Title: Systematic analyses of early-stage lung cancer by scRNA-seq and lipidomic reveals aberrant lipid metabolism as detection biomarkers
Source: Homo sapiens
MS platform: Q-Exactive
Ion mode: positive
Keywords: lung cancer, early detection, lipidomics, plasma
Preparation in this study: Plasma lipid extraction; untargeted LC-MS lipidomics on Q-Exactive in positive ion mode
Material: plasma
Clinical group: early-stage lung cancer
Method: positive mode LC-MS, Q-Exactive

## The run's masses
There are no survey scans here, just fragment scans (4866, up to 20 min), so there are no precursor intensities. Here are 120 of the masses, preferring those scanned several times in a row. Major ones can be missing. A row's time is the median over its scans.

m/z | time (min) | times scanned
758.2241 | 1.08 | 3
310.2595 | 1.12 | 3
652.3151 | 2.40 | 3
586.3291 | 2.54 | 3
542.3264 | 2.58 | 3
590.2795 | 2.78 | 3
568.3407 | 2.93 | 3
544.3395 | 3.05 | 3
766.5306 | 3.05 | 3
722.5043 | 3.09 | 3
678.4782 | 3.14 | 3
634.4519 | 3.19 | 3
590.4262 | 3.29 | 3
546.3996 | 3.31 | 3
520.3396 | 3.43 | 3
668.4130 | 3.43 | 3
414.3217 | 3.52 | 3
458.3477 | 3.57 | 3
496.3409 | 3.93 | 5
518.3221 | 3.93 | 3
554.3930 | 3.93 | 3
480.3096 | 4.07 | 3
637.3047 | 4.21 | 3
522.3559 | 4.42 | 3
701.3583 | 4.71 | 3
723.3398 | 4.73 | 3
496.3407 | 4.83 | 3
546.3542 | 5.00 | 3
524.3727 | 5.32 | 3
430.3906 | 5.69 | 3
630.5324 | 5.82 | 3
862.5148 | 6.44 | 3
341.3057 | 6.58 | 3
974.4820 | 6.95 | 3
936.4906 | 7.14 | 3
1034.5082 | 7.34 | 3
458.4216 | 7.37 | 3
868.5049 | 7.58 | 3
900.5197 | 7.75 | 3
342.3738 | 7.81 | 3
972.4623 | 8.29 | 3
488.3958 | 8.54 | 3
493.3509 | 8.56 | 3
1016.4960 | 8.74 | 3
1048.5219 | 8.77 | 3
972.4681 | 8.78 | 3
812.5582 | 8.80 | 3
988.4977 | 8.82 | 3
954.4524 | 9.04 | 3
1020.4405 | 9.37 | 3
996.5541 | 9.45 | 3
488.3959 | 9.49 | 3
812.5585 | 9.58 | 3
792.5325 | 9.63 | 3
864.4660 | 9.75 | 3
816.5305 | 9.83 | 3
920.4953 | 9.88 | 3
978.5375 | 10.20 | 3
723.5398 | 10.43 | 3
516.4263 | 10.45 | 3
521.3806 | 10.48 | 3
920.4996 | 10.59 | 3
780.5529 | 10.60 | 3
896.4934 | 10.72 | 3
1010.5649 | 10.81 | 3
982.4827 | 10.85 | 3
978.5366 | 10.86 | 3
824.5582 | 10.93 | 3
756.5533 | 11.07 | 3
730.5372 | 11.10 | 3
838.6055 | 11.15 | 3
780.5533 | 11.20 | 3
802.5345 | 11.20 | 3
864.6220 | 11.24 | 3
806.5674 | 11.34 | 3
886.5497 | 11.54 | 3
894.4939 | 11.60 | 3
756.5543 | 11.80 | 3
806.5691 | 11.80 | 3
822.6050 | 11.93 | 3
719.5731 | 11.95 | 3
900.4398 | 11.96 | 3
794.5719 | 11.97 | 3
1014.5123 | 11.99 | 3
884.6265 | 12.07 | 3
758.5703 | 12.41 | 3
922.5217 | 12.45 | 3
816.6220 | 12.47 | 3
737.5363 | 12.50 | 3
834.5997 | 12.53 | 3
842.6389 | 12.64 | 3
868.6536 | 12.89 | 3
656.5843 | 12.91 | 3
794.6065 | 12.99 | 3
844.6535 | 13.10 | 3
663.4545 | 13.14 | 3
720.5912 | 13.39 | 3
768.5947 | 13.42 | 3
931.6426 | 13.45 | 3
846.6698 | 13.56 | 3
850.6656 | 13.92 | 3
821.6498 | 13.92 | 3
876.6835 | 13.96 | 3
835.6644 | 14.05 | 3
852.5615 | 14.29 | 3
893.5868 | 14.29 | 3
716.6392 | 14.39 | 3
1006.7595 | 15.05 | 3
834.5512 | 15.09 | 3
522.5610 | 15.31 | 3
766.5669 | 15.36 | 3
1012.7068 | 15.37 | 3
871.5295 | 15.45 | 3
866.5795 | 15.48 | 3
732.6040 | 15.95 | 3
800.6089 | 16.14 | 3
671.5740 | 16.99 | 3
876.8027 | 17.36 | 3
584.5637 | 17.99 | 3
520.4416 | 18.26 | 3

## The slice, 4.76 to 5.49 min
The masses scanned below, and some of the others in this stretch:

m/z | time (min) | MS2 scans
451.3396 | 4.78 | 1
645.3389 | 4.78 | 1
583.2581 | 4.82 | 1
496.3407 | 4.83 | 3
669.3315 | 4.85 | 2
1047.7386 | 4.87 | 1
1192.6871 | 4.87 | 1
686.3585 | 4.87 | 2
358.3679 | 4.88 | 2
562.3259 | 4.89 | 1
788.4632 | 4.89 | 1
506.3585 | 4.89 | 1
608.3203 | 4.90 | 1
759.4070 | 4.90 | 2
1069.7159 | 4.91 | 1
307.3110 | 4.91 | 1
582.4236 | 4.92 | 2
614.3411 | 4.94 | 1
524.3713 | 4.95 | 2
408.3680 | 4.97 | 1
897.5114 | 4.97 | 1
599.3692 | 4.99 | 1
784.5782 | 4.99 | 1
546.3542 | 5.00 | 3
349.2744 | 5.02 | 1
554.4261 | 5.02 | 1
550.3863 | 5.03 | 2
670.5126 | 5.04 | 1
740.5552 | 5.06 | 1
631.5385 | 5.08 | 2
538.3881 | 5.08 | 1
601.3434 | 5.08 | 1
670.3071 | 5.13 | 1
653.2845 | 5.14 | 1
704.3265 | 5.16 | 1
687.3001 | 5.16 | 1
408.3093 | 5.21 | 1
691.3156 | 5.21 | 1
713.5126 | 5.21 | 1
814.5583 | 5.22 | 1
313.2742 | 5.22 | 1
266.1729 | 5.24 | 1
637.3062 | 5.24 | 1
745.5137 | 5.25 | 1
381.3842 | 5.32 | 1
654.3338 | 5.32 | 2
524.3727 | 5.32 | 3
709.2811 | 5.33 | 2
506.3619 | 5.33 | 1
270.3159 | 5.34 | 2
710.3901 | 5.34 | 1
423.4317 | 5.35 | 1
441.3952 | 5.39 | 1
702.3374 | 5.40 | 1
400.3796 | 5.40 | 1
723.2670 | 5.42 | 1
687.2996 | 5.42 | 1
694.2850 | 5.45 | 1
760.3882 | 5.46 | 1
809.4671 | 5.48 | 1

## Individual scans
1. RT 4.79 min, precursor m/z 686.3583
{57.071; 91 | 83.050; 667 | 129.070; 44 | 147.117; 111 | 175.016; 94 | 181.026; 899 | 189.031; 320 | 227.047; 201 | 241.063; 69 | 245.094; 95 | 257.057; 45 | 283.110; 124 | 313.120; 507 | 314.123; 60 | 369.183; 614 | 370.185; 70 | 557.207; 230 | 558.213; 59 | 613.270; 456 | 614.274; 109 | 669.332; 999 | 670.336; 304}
C34H58NO9P2+; most likely C34H54O9P2 as [M+NH4]+. No structure assigned. Confidence 0.79.
Assigned peaks: 669.332 C34H55O9P2+ (NH3 lost) | 613.270 C30H47O9P2+ (C4H11N lost) | 557.207 C26H39O9P2+ | 369.183 C19H30O5P+ | 313.120 C15H22O5P+ | 283.110 C14H20O4P+ | 257.057 C11H14O5P+ | 245.094 C11H18O4P+ | 241.063 C11H14O4P+ | 227.047 C10H12O4P+ | 189.031 C7H10O4P+ | 181.026 C5H10O5P+ | 175.016 C6H8O4P+ | 147.117 C11H15+ | 129.070 C10H9+ | 83.050 C5H7O+ | 57.071 C4H9+

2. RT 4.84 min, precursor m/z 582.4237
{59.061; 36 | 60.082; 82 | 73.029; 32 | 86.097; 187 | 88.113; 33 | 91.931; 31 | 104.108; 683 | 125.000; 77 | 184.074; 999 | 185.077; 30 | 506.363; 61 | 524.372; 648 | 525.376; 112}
Fragments with one fitting formula: 104.108 C5H14NO+, 86.097 C5H12N+, 60.082 C3H10N+. Possible markers: 104.108 (choline).

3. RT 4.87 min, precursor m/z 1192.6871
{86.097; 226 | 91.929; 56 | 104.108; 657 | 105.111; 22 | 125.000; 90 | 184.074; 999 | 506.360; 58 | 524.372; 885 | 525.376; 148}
Fragments with one fitting formula: 104.108 C5H14NO+, 86.097 C5H12N+. Possible markers: 104.108 (choline).

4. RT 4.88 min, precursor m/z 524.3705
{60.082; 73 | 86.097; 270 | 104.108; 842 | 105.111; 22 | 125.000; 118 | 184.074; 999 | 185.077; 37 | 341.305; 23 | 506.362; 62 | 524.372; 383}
lysophosphatidylcholine; LPC 18:0; C26H54NO7P; [M+H]+.
Assigned peaks: 524.372 precursor | 506.362 C26H53NO6P+ (H2O lost) | 125.000 C2H6O4P+ | 104.108 C5H14NO+ | 86.097 C5H12N+ | 60.082 C3H10N+

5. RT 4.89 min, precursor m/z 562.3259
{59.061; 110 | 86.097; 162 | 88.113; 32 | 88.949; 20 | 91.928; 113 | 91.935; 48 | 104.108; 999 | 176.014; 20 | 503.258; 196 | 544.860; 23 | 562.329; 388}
Comes out with scan 4, and together they fit one molecule, C26H54NO7P, as [M+H]+ there and [M+K]+ here. A weak lead: LPC 18:0, C26H54NO7P, [M+K]+. Confidence 0.55.
Assigned peaks: 562.329 precursor | 503.258 C23H45KO7P+ (C3H9N lost) | 104.108 C5H14NO+ | 86.097 C5H12N+

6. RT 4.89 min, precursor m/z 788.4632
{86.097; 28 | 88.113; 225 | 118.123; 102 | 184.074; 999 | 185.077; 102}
Fragments with one fitting formula: 118.123 C6H16NO+, 88.113 C5H14N+.

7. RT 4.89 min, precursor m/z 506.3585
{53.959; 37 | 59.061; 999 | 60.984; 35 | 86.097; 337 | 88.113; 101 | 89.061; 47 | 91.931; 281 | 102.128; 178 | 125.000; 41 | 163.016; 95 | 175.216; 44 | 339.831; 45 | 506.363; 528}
Best ion formula, uncertain: C26H53NO6P+. Some main peaks are unassigned, so the spectrum may be mixed.

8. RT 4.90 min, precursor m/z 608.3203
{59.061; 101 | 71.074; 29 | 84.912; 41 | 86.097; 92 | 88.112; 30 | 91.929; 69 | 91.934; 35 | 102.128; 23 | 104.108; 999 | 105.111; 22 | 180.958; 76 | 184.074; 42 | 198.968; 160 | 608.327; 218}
Best ion formula, uncertain: C28H51NO11P+. Confidence 0.57.
Assigned peaks: 608.327 precursor | 104.108 C5H14NO+ | 86.097 C5H12N+
Candidates for C28H50NO11P [M+H]+, with the chance of each: 2-(prostaglandin G2)-glycero-3-phosphocholine, CCCCCC(C=CC1C2CC(OO2)C1CC=CCCCC(=O)OC(CO)COP(=O)([O-])OCC[N+](C)(C)C)OO: 0.27 | none of these: 0.73

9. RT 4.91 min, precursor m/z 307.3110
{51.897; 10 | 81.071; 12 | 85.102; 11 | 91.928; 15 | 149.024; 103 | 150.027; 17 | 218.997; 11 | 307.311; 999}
Fragments with one fitting formula: 85.102 C6H13+, 81.071 C6H9+.

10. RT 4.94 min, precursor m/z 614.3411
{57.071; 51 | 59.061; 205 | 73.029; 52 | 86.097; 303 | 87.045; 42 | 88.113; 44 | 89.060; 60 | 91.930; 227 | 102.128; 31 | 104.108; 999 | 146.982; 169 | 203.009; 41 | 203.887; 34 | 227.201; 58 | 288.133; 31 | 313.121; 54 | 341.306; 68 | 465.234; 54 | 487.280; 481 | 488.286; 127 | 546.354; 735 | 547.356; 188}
Fragments with one fitting formula: 104.108 C5H14NO+, 89.060 C4H9O2+, 86.097 C5H12N+, 73.029 C3H5O2+, 59.061 C2H7N2+, 57.071 C4H9+. Possible markers: 104.108 (choline), 86.097 (leucine or isoleucine immonium).

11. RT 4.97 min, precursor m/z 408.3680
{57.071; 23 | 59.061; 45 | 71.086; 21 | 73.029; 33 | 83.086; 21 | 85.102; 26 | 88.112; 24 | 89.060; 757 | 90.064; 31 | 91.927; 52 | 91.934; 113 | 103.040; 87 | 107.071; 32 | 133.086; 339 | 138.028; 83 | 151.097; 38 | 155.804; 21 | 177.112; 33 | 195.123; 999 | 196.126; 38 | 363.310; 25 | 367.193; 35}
Tentatively 2-[2-[2-(2-tetradecoxyethoxy)ethoxy]ethoxy]ethanol, CCCCCCCCCCCCCCOCCOCCOCCOCCO or a related isomer (C22H46O5, [M+NH4]+). Confidence 0.61. Class: Organooxygen compounds.
Assigned peaks: 195.123 C8H19O5+ | 103.040 C4H7O3+

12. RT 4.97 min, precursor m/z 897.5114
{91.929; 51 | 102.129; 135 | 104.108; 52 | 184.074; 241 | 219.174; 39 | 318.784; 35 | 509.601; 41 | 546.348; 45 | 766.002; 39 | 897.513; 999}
Fragments with one fitting formula: 104.108 C5H14NO+, 102.129 C6H16N+. Possible markers: 104.108 (choline).

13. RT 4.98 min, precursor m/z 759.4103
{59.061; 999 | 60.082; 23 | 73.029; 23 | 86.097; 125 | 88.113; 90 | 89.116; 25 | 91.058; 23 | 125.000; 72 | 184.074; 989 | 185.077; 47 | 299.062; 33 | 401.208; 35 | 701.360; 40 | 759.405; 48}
Fragments with one fitting formula: 88.113 C5H14N+, 86.097 C5H12N+, 59.061 C2H7N2+.

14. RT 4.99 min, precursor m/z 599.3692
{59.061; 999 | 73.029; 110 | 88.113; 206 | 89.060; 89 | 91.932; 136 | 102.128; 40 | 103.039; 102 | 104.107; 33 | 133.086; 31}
Fragments with one fitting formula: 103.039 C4H7O3+, 89.060 C4H9O2+, 88.113 C5H14N+, 73.029 C3H5O2+, 59.061 C2H7N2+.

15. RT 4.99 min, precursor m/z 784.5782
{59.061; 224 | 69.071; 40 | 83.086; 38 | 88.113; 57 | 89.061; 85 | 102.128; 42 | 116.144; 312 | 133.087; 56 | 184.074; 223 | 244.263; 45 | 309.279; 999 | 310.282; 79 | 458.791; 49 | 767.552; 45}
Composition C40H82NO13+; not identified further. This scan alone may not settle the call. Confidence 0.92.
Assigned peaks: 767.552 C40H79O13+ (NH3 lost) | 309.279 C20H37O2+ | 244.263 C15H34NO+ | 133.087 C6H13O3+ | 89.061 C4H9O2+ | 69.071 C5H9+

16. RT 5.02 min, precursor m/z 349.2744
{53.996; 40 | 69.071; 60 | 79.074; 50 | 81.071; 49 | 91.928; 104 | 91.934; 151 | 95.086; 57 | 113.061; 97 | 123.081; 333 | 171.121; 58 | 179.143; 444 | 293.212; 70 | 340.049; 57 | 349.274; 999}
Composition C22H37O3+; not identified further. This scan alone may not settle the call. Confidence 0.95.
Assigned peaks: 349.274 precursor | 293.212 C18H29O3+ (C4H8 lost) | 179.143 C12H19O+ | 123.081 C8H11O+ | 113.061 C6H9O2+ | 95.086 C7H11+ | 81.071 C6H9+ | 69.071 C5H9+
Candidates for C22H36O3 [M+H]+, with the chance of each: 12,15-Epoxy-13,14-dimethyleicosa-10,12,14-trienoic acid, CCCCCc1oc(C=CCCCCCCCCC(=O)O)c(C)c1C: 0.37 | none of these: 0.63

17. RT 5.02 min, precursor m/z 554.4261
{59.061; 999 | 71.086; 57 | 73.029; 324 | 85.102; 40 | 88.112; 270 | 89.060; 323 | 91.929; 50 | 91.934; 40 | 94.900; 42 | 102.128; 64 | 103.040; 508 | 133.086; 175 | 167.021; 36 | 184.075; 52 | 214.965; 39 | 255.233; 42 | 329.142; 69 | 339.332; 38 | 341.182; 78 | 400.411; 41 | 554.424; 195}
Fragments with one fitting formula: 103.040 C4H7O3+, 102.128 C6H16N+, 89.060 C4H9O2+, 88.112 C5H14N+, 73.029 C3H5O2+, 71.086 C5H11+, 59.061 C2H7N2+. Possible markers: 89.060 (polyethylene glycol unit).

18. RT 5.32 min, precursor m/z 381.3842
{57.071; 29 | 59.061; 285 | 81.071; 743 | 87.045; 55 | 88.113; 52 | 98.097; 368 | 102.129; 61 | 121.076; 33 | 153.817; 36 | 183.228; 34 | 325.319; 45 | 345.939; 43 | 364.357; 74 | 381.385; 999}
C24H49N2O+; most likely C24H48N2O as [M+H]+. No structure assigned. Confidence 0.84.
Assigned peaks: 381.385 precursor | 364.357 C24H46NO+ (NH3 lost) | 102.129 C6H16N+ | 98.097 C6H12N+ | 88.113 C5H14N+ | 81.071 C6H9+ | 59.061 C2H7N2+

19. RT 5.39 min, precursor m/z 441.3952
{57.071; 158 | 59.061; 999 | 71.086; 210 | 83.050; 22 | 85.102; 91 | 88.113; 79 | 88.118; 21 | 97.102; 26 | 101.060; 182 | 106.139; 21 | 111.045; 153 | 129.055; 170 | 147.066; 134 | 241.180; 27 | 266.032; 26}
C27H53O4+; most likely C27H52O4 as [M+H]+. No structure assigned. Confidence 0.90. Class: Fatty Acyls.
Assigned peaks: 147.066 C6H11O4+ | 129.055 C6H9O3+ | 111.045 C6H7O2+ | 101.060 C5H9O2+ | 85.102 C6H13+ | 71.086 C5H11+ | 57.071 C4H9+
Candidates for C27H52O4 [M+H]+, with the chance of each: CCCCCCCCCCCCCOC(=O)CCCCC(=O)OCCCCCCCC (in silico): 0.14 | none of these: 0.86

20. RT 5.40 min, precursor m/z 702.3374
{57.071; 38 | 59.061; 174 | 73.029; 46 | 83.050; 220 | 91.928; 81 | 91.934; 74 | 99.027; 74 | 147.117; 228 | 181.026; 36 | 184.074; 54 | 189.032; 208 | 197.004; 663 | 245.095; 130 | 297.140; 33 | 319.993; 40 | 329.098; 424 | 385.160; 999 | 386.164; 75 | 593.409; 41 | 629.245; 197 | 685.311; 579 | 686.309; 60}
Neutral losses: NH3 to 685.311. Tentative formulas, best first: C40H52N3O4S2+, score 0.76; C39H48N3O9+, score 0.16. Assuming C40H52N3O4S2+: fragment formulas: 686.309 C39H48N3O4S2+, 685.311 C40H49N2O4S2+, 197.004 C7H5N2O3S+, 189.032 C9H5N2O3+, 147.117 C11H15+, 99.027 C5H7S+, 83.050 C5H7O+, 73.029 C3H5O2+, 59.061 C2H7N2+.

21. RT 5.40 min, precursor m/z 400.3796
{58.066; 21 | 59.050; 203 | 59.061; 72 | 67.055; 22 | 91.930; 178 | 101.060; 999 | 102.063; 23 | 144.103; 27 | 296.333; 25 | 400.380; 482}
Best ion formula, uncertain: C24H50NO3+. Confidence 0.50.
Assigned peaks: 400.380 precursor | 101.060 C5H9O2+ | 59.050 C3H7O+

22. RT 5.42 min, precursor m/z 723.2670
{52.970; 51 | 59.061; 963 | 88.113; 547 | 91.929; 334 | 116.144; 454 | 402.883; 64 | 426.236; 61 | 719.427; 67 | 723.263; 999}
Fragments with one fitting formula: 116.144 C7H18N+, 88.113 C5H14N+, 59.061 C2H7N2+.

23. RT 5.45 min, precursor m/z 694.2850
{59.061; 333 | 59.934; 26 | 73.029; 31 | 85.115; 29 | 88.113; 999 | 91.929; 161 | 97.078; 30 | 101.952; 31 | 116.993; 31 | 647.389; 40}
Fragments with one fitting formula: 88.113 C5H14N+, 59.061 C2H7N2+.

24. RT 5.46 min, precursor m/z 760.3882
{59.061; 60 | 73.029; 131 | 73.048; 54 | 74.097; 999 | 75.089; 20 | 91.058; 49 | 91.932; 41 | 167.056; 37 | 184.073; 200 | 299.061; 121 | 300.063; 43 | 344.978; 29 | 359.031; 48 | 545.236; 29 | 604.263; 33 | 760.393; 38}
Fragments with one fitting formula: 74.097 C4H12N+, 73.029 C3H5O2+, 59.061 C2H7N2+.

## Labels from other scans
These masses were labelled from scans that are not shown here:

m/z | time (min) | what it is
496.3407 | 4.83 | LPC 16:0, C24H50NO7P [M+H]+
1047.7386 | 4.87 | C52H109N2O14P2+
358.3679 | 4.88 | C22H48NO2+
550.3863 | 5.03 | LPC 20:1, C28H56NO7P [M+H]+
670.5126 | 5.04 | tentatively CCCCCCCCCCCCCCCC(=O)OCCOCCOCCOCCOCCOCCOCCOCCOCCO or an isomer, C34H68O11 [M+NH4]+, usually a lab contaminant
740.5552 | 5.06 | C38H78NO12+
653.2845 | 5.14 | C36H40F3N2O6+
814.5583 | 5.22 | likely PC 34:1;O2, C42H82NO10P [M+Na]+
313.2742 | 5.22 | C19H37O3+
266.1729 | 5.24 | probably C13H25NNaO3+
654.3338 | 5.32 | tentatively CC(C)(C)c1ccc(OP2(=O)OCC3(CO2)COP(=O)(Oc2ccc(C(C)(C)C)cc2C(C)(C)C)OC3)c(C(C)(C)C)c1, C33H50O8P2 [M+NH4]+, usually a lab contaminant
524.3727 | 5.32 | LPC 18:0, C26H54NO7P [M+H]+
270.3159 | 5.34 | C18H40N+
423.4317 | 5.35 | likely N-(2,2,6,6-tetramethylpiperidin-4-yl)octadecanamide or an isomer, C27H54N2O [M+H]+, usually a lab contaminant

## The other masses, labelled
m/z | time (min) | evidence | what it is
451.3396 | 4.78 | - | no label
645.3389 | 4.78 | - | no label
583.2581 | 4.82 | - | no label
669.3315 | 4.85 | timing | probably [M+H]+ of the molecule that gives 686.3585 (C34H54O9P2)
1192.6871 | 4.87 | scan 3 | no label
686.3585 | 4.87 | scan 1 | probably C34H54O9P2 [M+NH4]+
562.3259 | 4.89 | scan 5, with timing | probably [M+K]+ of the molecule that gives 524.3713 (LPC 18:0)
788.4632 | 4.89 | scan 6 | no label
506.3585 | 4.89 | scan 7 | tentatively C26H53NO6P+ (the spectrum may be mixed)
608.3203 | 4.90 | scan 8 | tentatively C28H51NO11P+
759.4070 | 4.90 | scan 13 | no label
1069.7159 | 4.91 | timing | probably [2M+Na]+ of the molecule that gives 524.3713 (LPC 18:0)
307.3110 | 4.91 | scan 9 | no label
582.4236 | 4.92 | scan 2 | no label
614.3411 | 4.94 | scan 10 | no label
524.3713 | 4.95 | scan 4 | LPC 18:0, C26H54NO7P [M+H]+
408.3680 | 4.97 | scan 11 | tentatively 2-[2-[2-(2-tetradecoxyethoxy)ethoxy]ethoxy]ethanol or an isomer, C22H46O5 [M+NH4]+, usually a lab contaminant
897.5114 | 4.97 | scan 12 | no label
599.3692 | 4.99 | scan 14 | no label
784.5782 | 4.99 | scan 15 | probably C40H82NO13+
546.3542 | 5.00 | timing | probably [M+Na]+ of the molecule that gives 524.3713 (LPC 18:0)
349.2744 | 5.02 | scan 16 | probably C22H37O3+
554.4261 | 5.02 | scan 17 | no label
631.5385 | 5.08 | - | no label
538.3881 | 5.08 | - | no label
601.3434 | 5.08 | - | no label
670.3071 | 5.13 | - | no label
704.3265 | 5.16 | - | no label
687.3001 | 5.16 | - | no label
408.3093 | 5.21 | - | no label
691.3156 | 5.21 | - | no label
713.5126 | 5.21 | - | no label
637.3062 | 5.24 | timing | probably [M+H]+ of the molecule that gives 654.3338 (C33H50O8P2), usually a lab contaminant
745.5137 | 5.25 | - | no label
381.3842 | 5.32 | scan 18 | probably C24H48N2O [M+H]+
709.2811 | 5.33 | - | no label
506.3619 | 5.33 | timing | probably [M+H-H2O]+ of the molecule that gives 524.3727 (LPC 18:0)
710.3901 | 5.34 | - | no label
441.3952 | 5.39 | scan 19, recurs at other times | probably C27H52O4 [M+H]+ (perhaps background, or a peak's tail)
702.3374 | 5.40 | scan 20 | no label
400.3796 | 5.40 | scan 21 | tentatively C24H50NO3+
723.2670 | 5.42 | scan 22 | no label
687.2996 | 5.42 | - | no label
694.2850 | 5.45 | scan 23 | no label
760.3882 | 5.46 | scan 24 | no label
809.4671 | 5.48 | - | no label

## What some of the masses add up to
- At 4.87 min, 2 masses probably come from one molecule, C34H54O9P2: 686.3585 [M+NH4]+ and 669.3315 [M+H]+.
- At 4.95 min, 4 masses probably come from one molecule, LPC 18:0 (C26H54NO7P): 524.3713 [M+H]+, 546.3542 [M+Na]+, 562.3259 [M+K]+ and 1069.7159 [2M+Na]+.
- At 5.32 min, 2 masses probably come from one molecule, tentatively CC(C)(C)c1ccc(OP2(=O)OCC3(CO2)COP(=O)(Oc2ccc(C(C)(C)C)cc2C(C)(C)C)OC3)c(C(C)(C)C)c1 (C33H50O8P2), usually a lab contaminant: 654.3338 [M+NH4]+ and 637.3062 [M+H]+.
- At 5.32 min, 2 masses probably come from one molecule, LPC 18:0 (C26H54NO7P): 524.3727 [M+H]+ and 506.3619 [M+H-H2O]+.